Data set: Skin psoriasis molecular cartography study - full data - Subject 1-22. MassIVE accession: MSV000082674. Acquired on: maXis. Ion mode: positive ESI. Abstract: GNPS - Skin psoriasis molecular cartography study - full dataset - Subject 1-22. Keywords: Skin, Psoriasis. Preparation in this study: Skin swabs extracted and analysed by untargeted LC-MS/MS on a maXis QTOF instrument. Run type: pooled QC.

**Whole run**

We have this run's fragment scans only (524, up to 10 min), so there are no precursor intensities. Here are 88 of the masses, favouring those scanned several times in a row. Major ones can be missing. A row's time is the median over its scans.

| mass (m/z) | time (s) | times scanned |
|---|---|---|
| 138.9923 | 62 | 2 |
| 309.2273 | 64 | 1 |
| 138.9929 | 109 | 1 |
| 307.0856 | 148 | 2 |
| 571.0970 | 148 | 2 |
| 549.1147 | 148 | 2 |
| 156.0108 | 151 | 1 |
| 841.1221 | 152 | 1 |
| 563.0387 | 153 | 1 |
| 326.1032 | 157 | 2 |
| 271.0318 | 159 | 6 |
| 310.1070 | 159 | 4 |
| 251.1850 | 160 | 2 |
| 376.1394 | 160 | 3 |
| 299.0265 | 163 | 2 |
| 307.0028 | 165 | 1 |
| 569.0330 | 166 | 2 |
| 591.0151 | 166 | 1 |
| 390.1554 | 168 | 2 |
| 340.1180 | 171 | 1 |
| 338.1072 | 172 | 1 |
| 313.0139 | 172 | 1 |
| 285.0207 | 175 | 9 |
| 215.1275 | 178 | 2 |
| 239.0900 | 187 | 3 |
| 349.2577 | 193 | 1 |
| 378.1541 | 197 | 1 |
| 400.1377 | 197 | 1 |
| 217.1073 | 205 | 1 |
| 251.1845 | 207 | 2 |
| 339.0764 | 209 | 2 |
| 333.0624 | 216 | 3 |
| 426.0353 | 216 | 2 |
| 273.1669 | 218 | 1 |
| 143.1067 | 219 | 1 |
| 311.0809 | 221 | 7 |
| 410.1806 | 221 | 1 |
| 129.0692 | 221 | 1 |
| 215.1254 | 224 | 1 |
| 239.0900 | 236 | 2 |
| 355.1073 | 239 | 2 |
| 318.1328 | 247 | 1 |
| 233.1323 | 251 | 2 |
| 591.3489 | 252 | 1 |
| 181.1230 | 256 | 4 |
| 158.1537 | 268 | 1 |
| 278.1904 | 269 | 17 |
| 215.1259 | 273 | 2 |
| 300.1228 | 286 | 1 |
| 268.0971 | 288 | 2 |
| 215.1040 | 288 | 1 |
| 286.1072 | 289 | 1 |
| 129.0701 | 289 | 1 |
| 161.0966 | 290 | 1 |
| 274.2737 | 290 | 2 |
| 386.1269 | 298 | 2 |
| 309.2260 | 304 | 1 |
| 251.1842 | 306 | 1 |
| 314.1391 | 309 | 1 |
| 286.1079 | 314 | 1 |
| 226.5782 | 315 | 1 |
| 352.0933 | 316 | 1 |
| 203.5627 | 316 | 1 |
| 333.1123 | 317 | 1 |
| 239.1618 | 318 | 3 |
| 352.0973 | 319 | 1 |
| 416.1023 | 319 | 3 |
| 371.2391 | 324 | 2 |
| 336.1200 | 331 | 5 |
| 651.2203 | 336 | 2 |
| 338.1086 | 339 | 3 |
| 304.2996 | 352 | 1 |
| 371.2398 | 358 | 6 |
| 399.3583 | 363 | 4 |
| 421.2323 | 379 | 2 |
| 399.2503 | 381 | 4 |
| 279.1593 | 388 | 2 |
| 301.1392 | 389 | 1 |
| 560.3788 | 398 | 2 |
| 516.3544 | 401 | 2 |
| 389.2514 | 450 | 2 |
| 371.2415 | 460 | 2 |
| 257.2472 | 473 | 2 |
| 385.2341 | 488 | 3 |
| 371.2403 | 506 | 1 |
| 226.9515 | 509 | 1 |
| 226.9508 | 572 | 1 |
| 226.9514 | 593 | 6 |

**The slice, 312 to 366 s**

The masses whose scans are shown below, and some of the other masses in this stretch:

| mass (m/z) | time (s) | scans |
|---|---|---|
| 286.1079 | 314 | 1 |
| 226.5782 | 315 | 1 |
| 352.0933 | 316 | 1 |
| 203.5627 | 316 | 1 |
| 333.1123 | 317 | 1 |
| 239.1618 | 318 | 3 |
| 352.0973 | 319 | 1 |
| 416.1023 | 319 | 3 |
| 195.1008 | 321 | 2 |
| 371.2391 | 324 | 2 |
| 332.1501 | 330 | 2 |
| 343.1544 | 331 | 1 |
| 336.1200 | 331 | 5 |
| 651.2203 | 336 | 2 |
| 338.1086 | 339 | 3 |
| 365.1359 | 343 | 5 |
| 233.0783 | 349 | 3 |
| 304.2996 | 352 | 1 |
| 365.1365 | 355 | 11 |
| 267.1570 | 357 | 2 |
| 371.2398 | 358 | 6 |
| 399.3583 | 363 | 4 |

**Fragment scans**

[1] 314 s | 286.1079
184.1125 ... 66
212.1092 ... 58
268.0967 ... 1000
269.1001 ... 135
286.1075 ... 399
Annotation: [M+H]+ of C16H15NO4, probably Coumarin 343, O=C(O)c1cc2cc3c4c(c2oc1=O)CCCN4CCC3. Likely class: Coumarins and derivatives.
Assigned peaks:
- 184.1125 C13H14N+
- 268.0967 C16H14NO3+ loss of H2O
- 286.1075 precursor
Possible structures for C16H15NO4 [M+H]+ (probability):
- 0.82 Coumarin 343, O=C(O)c1cc2cc3c4c(c2oc1=O)CCCN4CCC3
- 0.18 something else

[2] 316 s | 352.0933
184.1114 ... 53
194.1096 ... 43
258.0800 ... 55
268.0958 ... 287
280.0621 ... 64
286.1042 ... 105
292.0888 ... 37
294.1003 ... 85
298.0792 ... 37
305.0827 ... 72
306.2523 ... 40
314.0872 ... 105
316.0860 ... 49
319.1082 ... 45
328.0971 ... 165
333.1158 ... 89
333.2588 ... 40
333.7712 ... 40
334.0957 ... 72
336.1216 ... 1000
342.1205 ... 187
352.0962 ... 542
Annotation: Reads as metal adduct ion.

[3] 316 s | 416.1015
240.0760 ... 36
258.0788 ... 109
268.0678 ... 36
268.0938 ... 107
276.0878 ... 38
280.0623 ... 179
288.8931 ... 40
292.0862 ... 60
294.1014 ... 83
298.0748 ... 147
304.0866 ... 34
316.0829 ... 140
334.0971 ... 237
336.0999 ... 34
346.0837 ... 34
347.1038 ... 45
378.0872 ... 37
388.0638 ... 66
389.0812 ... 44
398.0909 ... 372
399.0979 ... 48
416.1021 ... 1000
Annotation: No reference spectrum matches. No formula scored well. Neutral losses: H2O to 398.0909.

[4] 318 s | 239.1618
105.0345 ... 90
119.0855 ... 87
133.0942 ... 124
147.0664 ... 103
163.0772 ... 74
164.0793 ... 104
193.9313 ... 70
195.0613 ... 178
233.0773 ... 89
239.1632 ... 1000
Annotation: Ion formula probably C12H24NaO3+. This spectrum alone may not be enough to confirm it.

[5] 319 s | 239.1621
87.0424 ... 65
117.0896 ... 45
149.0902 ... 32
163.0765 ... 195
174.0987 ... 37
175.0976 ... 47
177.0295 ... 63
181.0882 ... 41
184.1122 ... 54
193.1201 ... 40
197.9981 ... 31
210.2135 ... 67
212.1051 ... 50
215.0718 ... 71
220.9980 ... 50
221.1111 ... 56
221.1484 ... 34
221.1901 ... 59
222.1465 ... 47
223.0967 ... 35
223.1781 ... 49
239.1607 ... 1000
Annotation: Ion formula probably C12H24NaO3+.

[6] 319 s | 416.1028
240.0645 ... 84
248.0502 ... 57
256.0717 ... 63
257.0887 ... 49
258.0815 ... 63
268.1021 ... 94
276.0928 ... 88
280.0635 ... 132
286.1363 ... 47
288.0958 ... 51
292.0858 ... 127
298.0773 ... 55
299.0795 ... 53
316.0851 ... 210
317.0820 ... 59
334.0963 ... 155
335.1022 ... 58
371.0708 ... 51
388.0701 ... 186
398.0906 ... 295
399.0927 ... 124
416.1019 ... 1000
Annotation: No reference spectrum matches. No formula scored well. Neutral losses: H2O to 398.0906, C2H4 to 388.0701.

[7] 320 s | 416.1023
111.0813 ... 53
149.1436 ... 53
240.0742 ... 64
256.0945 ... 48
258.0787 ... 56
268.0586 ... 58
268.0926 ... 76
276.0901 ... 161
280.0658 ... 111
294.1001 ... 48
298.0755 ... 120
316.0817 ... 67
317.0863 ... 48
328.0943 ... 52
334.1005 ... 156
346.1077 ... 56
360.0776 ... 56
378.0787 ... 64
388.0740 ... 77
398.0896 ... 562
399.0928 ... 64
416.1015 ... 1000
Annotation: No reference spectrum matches. No formula scored well. Neutral losses: H2O to 398.0896. Small ions: 111.0813 C7H11O+.

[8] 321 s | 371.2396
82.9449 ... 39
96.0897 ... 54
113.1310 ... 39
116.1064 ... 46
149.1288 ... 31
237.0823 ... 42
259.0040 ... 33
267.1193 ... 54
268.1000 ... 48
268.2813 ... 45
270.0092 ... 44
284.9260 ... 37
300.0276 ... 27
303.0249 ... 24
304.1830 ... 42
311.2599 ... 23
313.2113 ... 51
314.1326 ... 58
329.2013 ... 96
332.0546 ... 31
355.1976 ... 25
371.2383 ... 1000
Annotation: Ion formula probably C18H36NaO6+. Another ion of the same compound would help confirm this.

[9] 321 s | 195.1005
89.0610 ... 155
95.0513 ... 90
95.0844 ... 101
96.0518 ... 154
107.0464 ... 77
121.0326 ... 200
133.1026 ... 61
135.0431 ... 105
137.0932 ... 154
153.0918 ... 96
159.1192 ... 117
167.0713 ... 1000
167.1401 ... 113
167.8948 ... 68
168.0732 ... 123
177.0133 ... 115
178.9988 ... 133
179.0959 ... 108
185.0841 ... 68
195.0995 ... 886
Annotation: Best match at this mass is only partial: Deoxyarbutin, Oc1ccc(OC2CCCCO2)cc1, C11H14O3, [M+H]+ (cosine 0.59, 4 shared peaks). No formula scored well.

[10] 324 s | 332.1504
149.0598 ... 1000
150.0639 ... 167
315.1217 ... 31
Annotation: Ion formula probably C18H22NO5+. This scan alone may not settle the call.
Assigned peaks:
- 149.0598 C9H9O2+

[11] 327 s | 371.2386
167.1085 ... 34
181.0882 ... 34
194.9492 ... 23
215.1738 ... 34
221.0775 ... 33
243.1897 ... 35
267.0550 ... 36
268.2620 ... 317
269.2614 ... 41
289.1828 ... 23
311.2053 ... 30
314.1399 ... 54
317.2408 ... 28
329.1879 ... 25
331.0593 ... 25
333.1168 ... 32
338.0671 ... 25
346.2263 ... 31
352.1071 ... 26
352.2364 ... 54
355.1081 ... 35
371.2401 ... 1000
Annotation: Ion formula probably C18H36NaO6+. Another ion of the same compound would help confirm this.

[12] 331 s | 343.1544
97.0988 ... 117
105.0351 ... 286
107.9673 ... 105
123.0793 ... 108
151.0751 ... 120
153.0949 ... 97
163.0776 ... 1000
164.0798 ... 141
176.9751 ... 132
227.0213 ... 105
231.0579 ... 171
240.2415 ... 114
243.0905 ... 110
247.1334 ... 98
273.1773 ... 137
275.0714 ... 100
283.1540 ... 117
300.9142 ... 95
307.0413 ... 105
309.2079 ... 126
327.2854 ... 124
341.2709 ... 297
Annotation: The ion is C20H23O5+. Some main peaks are unassigned, so the spectrum may be mixed.

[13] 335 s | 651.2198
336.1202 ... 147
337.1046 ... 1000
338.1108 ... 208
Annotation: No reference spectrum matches. Tentative formulas, best first: C38H35O10+, score 0.14.

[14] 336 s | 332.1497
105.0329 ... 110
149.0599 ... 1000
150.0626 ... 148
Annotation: [M+NH4]+ of C18H18O5, probably Diethylene glycol dibenzoate, O=C(OCCOCCOC(=O)c1ccccc1)c1ccccc1. This scan alone may not settle the call.
Assigned peaks:
- 105.0329 C7H5O+ benzoyl
- 149.0599 C9H9O2+
Possible structures for C18H18O5 [M+NH4]+ (probability):
- 0.73 Diethylene glycol dibenzoate, O=C(OCCOCCOC(=O)c1ccccc1)c1ccccc1
- 0.27 something else

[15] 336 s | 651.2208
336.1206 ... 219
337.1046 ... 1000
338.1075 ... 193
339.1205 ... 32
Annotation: [2M+Na]+ of C18H18O5; best candidate, uncertain: Diethylene glycol dibenzoate, O=C(OCCOCCOC(=O)c1ccccc1)c1ccccc1. Another ion of the same compound would help confirm this.
Assigned peaks:
- 336.1206 C17H20O7+•

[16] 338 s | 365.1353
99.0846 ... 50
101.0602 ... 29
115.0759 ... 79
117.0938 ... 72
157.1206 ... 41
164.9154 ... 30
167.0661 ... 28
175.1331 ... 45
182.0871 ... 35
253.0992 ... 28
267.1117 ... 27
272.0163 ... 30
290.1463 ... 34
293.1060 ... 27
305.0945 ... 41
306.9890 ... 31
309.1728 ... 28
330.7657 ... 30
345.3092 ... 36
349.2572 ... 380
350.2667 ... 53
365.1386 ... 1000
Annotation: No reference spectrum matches. No formula scored well. Small ions: 115.0759 C6H11O2+, 101.0602 C5H9O2+.

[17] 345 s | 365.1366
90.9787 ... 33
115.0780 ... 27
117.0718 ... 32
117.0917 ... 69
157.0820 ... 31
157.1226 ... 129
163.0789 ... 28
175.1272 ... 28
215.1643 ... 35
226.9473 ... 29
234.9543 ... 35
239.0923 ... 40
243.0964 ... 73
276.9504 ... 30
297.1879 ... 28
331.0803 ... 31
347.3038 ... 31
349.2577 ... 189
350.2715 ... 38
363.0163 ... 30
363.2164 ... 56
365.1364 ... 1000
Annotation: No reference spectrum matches. No formula scored well. Small ions: 117.0917 C6H13O2+.

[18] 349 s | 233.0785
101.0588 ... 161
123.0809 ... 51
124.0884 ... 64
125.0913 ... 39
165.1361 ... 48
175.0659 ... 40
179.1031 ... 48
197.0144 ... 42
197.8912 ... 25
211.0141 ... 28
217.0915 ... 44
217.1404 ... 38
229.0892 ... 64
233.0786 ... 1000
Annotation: Ion formula probably C11H14NaO4+. This scan alone may not settle the call.

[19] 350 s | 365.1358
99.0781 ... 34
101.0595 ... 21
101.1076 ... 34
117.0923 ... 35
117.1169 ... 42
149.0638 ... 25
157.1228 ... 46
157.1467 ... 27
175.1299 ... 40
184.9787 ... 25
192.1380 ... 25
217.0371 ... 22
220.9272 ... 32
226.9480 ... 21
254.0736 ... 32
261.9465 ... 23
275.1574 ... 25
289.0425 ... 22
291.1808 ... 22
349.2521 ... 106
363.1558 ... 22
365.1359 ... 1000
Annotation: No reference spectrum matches. No formula scored well. Small ions: 157.1228 C9H17O2+, 101.1076 C5H13N2+.

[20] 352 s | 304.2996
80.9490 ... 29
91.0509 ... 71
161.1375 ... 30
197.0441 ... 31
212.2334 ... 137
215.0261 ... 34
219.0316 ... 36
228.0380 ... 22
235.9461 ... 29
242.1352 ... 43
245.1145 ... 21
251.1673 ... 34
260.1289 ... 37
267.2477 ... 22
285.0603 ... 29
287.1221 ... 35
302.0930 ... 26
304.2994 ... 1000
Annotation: Ion formula probably C21H38N+.

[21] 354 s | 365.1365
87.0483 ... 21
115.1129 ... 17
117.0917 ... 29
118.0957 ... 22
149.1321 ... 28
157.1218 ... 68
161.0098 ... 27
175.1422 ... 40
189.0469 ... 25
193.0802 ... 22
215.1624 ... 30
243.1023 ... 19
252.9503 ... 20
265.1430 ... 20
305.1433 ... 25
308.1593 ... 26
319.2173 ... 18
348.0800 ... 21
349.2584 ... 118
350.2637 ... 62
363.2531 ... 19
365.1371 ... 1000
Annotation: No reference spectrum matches. No formula scored well. Small ions: 149.1321 C11H17+, 117.0917 C6H13O2+, 115.1129 C7H15O+.

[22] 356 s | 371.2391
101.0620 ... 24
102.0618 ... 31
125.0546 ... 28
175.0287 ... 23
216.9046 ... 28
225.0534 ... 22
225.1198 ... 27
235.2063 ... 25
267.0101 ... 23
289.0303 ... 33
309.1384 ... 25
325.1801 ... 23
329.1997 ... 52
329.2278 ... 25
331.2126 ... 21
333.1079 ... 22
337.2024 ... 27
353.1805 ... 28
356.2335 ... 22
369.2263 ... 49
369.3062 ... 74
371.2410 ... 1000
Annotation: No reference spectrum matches. No formula scored well. Neutral losses: C2H2O to 329.2278.

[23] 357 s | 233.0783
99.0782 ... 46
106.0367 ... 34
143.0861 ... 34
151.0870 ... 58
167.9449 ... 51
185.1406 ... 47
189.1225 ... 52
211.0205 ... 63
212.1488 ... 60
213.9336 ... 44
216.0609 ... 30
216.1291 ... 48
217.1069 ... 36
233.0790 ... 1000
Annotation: Ion formula probably C11H14NaO4+. This scan alone may not settle the call.

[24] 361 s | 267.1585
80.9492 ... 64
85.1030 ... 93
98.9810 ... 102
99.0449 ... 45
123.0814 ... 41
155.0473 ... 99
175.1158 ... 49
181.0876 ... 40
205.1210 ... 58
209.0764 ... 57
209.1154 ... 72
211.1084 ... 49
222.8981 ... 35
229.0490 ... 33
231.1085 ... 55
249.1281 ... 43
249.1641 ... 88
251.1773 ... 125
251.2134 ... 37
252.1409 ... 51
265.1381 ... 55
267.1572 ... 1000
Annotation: Ion formula probably C15H23O4+. This scan alone may not settle the call.

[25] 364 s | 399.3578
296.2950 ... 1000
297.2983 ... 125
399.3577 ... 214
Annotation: Likely pendecamaine, CCCCCCCCCCCCCCCC(=O)NCCC[N+](C)(C)CC(=O)[O-] or a close isomer (C23H46N2O3, [M+H]+). Likely class: Carboxylic acids and derivatives.
Assigned peaks:
- 296.2950 C19H38NO+
- 399.3577 precursor

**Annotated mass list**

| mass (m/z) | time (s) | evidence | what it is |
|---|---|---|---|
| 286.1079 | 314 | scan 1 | likely Coumarin 343, C16H15NO4 [M+H]+, usually a lab contaminant |
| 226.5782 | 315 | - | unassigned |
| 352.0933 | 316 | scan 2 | probably a metal adduct ion |
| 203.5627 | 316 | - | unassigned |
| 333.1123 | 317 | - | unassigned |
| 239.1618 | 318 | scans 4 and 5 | tentatively C12H24NaO3+ |
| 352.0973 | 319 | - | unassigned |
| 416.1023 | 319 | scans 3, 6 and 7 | unassigned |
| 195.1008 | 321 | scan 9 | unassigned |
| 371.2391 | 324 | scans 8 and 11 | tentatively C18H36NaO6+ |
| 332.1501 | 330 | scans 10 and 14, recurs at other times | likely Diethylene glycol dibenzoate, C18H18O5 [M+NH4]+, usually a lab contaminant (perhaps background, or a peak's tail) |
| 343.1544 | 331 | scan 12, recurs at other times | probably C20H23O5+ (the spectrum may be mixed) (perhaps background, or a peak's tail) |
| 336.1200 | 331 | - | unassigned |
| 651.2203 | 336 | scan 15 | tentatively Diethylene glycol dibenzoate, C18H18O5 [2M+Na]+, usually a lab contaminant |
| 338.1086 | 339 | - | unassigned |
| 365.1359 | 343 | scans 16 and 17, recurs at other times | unassigned (perhaps background, or a peak's tail) |
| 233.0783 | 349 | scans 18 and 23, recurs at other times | tentatively C11H14NaO4+ (perhaps background, or a peak's tail) |
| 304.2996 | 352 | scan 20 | tentatively C21H38N+ |
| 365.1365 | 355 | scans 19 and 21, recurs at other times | unassigned (perhaps background, or a peak's tail) |
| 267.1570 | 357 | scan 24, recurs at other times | tentatively C15H23O4+ (perhaps background, or a peak's tail) |
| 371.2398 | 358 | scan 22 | unassigned |
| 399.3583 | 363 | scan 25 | likely pendecamaine or an isomer, C23H46N2O3 [M+H]+, usually a lab contaminant |